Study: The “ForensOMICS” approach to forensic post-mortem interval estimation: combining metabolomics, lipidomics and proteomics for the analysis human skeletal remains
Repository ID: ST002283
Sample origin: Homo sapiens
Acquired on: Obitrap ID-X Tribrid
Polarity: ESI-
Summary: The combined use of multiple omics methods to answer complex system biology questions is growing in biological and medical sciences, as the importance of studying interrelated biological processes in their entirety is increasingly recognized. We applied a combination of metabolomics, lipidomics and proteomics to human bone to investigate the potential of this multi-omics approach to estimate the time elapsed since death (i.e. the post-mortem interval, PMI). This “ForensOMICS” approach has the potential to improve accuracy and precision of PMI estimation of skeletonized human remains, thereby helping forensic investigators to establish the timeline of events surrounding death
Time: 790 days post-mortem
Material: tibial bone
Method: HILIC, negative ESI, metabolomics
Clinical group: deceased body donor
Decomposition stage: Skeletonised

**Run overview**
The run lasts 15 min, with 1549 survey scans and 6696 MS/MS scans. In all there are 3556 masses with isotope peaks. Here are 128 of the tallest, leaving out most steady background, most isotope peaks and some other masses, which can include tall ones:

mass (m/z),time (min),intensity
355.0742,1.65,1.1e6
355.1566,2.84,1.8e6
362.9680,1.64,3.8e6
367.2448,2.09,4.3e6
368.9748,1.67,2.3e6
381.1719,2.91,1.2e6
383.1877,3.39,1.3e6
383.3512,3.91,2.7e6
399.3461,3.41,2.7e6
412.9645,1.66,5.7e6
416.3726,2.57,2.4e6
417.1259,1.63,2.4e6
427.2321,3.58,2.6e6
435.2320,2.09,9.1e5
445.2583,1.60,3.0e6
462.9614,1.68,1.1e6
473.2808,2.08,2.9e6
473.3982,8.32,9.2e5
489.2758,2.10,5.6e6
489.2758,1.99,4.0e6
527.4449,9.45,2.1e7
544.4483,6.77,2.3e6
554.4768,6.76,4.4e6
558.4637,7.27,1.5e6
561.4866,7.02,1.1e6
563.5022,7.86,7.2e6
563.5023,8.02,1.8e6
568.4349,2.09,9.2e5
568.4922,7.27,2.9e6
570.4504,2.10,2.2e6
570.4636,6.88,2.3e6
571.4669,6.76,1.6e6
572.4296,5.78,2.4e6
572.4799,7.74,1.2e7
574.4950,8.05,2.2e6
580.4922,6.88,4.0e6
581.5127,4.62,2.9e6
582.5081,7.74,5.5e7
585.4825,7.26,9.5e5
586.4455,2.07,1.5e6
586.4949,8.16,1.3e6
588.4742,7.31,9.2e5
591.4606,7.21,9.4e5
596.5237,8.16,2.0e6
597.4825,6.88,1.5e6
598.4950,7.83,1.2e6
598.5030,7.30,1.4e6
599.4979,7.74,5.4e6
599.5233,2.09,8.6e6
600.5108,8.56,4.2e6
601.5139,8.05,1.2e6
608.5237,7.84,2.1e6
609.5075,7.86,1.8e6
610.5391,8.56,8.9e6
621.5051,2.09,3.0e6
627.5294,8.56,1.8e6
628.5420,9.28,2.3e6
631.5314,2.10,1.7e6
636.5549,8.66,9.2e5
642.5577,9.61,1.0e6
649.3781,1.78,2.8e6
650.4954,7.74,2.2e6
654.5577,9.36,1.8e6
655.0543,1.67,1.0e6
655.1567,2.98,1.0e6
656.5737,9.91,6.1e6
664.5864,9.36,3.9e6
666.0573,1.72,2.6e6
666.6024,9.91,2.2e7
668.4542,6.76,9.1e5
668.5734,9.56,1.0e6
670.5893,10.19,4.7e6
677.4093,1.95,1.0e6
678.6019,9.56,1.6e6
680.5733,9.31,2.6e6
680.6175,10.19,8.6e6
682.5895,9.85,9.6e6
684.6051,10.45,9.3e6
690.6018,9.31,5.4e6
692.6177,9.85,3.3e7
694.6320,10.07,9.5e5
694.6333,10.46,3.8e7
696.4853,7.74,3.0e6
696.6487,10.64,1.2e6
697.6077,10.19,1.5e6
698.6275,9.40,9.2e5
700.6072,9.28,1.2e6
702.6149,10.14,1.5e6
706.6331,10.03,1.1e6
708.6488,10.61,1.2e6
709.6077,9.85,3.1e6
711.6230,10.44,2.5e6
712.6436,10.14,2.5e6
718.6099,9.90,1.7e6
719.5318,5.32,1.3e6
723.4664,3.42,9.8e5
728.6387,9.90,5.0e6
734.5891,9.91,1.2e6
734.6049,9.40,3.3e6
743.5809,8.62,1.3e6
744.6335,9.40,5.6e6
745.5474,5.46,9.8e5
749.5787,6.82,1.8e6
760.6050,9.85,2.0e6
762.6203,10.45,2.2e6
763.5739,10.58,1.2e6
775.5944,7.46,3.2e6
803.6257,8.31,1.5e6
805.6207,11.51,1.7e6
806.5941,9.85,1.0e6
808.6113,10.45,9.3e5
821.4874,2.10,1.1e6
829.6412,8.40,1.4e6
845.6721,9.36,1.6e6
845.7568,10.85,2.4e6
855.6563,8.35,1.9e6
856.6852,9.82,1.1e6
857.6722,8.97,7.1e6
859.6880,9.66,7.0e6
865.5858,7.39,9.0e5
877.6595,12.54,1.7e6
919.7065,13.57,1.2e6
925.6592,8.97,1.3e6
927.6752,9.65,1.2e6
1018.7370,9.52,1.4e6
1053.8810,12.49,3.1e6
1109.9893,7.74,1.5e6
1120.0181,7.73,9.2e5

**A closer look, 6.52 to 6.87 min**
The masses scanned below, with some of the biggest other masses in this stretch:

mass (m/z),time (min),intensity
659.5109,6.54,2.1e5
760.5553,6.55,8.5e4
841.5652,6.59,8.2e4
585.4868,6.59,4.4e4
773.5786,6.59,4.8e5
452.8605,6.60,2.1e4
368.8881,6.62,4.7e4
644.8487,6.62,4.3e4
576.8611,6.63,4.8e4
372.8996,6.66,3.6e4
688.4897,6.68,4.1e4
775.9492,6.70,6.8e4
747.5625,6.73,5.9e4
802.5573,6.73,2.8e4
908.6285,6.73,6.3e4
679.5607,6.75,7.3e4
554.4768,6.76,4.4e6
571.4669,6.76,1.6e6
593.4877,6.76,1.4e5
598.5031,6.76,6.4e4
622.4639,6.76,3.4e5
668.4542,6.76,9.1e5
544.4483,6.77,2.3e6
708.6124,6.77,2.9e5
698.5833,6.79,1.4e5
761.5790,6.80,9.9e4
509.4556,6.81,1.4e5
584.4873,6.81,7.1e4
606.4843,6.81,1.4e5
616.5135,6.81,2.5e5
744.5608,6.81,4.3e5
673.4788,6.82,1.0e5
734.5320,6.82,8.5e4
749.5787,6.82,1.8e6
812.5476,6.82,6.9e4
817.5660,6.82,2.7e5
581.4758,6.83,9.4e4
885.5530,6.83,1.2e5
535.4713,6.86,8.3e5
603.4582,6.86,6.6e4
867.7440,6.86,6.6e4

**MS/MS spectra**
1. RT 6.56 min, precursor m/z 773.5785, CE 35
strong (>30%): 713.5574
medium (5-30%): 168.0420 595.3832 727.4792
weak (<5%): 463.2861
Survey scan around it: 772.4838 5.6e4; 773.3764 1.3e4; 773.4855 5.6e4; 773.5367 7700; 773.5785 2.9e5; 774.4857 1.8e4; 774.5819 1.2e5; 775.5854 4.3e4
Lipid: SM 36:2;O2 (C41H81N2O6P, [M+HCOO]-).
Fragment ions: m/z 713.5574 C40H78N2O6P- (loss of C2H4O2) | m/z 168.0420 C4H11NO4P-

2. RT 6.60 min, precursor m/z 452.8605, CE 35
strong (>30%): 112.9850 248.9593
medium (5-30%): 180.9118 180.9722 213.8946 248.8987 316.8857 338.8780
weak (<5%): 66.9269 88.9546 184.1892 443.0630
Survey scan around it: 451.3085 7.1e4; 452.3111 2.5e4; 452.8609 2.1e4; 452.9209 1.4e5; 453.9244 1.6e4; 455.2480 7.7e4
Likely inorganic or metal-containing ion. The spectrum may be mixed.

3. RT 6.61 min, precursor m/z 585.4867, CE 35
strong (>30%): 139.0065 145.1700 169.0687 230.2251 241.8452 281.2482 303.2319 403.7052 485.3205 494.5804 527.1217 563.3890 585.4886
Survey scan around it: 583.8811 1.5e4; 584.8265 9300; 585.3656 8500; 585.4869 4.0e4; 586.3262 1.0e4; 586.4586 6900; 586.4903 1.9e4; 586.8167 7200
Tentative composition C38H65O4-. A better scan would help confirm this. Much of the strong signal is not assigned to this ion.

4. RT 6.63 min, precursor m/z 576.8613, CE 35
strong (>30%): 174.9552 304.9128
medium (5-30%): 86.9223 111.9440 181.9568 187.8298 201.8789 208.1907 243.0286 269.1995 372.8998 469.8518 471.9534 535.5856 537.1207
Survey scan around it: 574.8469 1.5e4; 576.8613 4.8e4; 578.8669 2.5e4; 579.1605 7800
Likely inorganic or metal-containing ion.

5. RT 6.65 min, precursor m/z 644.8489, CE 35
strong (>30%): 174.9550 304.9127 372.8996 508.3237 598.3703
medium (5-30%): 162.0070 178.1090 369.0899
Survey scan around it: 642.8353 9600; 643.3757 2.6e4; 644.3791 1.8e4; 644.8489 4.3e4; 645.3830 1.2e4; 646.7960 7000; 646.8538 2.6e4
Likely inorganic or metal-containing ion.

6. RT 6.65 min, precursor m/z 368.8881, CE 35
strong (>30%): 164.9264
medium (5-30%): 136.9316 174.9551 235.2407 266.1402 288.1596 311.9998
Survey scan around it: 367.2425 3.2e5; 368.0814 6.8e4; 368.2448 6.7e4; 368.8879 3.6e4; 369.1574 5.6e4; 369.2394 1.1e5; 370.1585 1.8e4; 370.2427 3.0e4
Likely inorganic or metal-containing ion. The spectrum may be mixed.

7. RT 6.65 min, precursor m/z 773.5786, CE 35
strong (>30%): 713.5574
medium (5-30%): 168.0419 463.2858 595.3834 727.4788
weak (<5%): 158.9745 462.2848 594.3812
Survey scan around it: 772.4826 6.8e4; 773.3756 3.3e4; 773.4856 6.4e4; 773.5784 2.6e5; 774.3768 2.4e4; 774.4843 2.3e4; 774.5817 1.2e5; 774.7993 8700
Lipid: SM 36:2;O2 (C41H81N2O6P, [M+HCOO]-).
Fragment ions: m/z 713.5574 C40H78N2O6P- (loss of C2H4O2) | m/z 463.2858 C23H44O7P- | m/z 168.0419 C4H11NO4P-

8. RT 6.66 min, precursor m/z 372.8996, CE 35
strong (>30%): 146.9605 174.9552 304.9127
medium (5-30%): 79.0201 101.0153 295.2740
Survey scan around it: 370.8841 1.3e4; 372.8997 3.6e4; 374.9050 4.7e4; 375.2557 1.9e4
Likely inorganic or metal-containing ion.

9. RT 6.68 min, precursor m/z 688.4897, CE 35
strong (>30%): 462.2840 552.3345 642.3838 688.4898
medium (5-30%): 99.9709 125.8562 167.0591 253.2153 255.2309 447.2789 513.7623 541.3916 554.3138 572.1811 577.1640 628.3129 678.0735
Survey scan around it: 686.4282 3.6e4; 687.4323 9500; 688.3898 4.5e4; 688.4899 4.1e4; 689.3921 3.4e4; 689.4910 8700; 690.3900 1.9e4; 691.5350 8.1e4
Composition C37H71NO8P-; not identified further. A better scan would help confirm this. Much of the strong signal is not assigned to this ion. The spectrum may be mixed.

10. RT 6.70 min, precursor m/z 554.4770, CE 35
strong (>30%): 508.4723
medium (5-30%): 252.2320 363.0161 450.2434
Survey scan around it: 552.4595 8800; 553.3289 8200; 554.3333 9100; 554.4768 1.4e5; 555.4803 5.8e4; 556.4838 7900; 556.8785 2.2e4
Composition C33H64NO5-; not identified further. Class: Sphingolipids.
Fragment ions: m/z 508.4723 C32H62NO3- (loss of CH2O2) | m/z 252.2320 C16H30NO-

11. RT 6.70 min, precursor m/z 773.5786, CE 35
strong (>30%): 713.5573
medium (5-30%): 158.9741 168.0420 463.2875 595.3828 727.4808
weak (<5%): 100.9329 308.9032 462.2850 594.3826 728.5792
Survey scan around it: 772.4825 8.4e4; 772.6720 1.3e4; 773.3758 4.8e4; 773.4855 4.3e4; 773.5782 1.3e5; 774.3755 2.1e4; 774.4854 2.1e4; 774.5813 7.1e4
[M+HCOO]- of SM 36:2;O2, C41H81N2O6P (rule-based lipid annotation).
Fragment ions: m/z 713.5573 C40H78N2O6P- (loss of C2H4O2) | m/z 168.0420 C4H11NO4P-

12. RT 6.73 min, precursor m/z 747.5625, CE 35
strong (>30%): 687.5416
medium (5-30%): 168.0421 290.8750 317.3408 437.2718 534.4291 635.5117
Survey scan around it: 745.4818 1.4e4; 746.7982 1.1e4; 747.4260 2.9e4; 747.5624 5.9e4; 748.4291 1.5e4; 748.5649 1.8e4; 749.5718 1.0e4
Fragments are those of a sphingomyelin. Mass fits SM 34:1;O2, C39H79N2O6P, as [M+HCOO]-.
Fragment ions: m/z 687.5416 C38H76N2O6P- (loss of C2H4O2) | m/z 534.4291 C29H61NO5P- | m/z 168.0421 C4H11NO4P-

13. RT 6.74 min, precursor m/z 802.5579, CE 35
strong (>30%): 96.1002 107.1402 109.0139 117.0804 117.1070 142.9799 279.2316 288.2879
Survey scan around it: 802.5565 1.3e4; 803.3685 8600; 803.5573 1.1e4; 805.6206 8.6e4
A weak lead: PC 34:2, C42H80NO8P, [M+HCOO]-.
Fragment ions: m/z 288.2879 C17H38NO2- | m/z 279.2316 C18H31O2- | m/z 109.0139 C2H5O5-

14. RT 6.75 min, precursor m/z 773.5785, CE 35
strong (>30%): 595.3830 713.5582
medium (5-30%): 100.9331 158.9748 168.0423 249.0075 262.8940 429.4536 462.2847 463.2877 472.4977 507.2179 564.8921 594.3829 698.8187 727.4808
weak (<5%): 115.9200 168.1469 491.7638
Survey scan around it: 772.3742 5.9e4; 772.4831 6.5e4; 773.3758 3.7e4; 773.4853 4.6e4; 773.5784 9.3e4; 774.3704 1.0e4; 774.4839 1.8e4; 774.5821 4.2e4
sphingomyelin; SM 36:2;O2; C41H81N2O6P; [M+HCOO]-.
Fragment ions: m/z 713.5582 C40H78N2O6P- (loss of C2H4O2) | m/z 168.0423 C4H11NO4P-

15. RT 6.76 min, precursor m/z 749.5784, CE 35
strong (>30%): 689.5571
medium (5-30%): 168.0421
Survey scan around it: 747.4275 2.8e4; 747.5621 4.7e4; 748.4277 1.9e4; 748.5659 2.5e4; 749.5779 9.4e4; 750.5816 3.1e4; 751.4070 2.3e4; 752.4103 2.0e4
Level 3: SM 34:0;O2 | C39H81N2O6P | [M+HCOO]-.
Fragment ions: m/z 689.5571 C38H78N2O6P- (loss of C2H4O2) | m/z 168.0421 C4H11NO4P-

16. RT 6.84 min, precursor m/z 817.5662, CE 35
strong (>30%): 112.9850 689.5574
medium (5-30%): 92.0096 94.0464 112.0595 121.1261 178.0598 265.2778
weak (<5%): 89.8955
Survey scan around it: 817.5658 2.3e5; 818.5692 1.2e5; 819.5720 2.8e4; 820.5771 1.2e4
Comes out with scan 15, and the two masses fit one molecule, C39H81N2O6P, as [M+HCOO]- there and [M+HCOO+HCOONa]- here. So this ion is probably C41H83N2NaO10P-.
Fragment ions: m/z 178.0598 C4H14NNaO3P- | m/z 112.9850 C2H2NaO4-

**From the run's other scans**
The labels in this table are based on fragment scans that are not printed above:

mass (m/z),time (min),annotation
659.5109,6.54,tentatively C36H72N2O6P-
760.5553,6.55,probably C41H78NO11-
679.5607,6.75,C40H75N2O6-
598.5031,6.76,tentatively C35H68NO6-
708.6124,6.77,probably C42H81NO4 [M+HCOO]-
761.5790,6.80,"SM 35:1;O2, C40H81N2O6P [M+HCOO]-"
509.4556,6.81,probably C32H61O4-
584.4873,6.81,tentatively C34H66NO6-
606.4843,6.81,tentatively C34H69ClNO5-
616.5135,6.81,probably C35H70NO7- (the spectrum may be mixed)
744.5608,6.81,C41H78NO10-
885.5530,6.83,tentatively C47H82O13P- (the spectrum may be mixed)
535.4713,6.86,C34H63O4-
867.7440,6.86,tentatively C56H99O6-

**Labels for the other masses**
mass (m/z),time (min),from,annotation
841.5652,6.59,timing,probably [M+HCOO+HCOONa]- of the molecule that gives 773.5786 (SM 36:2;O2)
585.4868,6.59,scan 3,tentatively C38H65O4- (the spectrum may be mixed)
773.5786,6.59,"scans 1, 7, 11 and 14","SM 36:2;O2, C41H81N2O6P [M+HCOO]-"
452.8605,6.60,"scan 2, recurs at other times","probably an inorganic or metal-containing ion (perhaps background, or a peak's tail)"
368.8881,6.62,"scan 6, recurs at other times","probably an inorganic or metal-containing ion (perhaps background, or a peak's tail)"
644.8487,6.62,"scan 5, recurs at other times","probably an inorganic or metal-containing ion (perhaps background, or a peak's tail)"
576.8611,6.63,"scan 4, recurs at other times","probably an inorganic or metal-containing ion (perhaps background, or a peak's tail)"
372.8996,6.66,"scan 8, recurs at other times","probably an inorganic or metal-containing ion (perhaps background, or a peak's tail)"
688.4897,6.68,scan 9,probably C37H71NO8P- (the spectrum may be mixed)
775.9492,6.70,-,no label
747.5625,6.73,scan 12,"SM 34:1;O2, C39H79N2O6P [M+HCOO]-"
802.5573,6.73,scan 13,"tentatively PC 34:2, C42H80NO8P [M+HCOO]-"
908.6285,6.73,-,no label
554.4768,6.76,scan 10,"C33H64NO5-, which with 544.4483, 571.4669 and 622.4639 fits [M+HCOO]- of C32H63NO3"
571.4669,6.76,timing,probably [M+NO3]- of the molecule that gives 554.4768 (C32H63NO3)
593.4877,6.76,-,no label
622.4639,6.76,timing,probably [M+HCOO+HCOONa]- of the molecule that gives 554.4768 (C32H63NO3)
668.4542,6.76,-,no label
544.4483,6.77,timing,probably [M+Cl]- of the molecule that gives 554.4768 (C32H63NO3)
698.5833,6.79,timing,probably [M+Cl]- of the molecule that gives 708.6124 (C42H81NO4)
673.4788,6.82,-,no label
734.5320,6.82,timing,probably [M+Cl]- of the molecule that gives 744.5608 (C40H77NO8)
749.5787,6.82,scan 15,"SM 34:0;O2, C39H81N2O6P [M+HCOO]-"
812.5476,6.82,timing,probably [M+HCOO+HCOONa]- of the molecule that gives 744.5608 (C40H77NO8)
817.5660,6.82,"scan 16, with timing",probably [M+HCOO+HCOONa]- of the molecule that gives 749.5787 (SM 34:0;O2)
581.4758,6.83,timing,probably [M+HCOO]- of the molecule that gives 535.4713 (C34H64O4)
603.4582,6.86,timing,probably [M-H+HCOONa]- of the molecule that gives 535.4713 (C34H64O4)

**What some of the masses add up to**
- At 6.59 min, 2 masses probably come from one molecule, SM 36:2;O2 (C41H81N2O6P): 773.5786 [M+HCOO]- and 841.5652 [M+HCOO+HCOONa]-.
- At 6.76 min, 4 masses probably come from one molecule, C32H63NO3: 554.4768 [M+HCOO]-, 544.4483 [M+Cl]-, 571.4669 [M+NO3]- and 622.4639 [M+HCOO+HCOONa]-.
- At 6.77 min, 2 masses probably come from one molecule, C42H81NO4: 708.6124 [M+HCOO]- and 698.5833 [M+Cl]-.
- At 6.81 min, 3 masses probably come from one molecule, C40H77NO8: 744.5608 [M+HCOO]-, 734.5320 [M+Cl]- and 812.5476 [M+HCOO+HCOONa]-.
- At 6.82 min, 2 masses probably come from one molecule, SM 34:0;O2 (C39H81N2O6P): 749.5787 [M+HCOO]- and 817.5660 [M+HCOO+HCOONa]-.
- At 6.86 min, 3 masses probably come from one molecule, C34H64O4: 535.4713 [M-H]-, 581.4758 [M+HCOO]- and 603.4582 [M-H+HCOONa]-.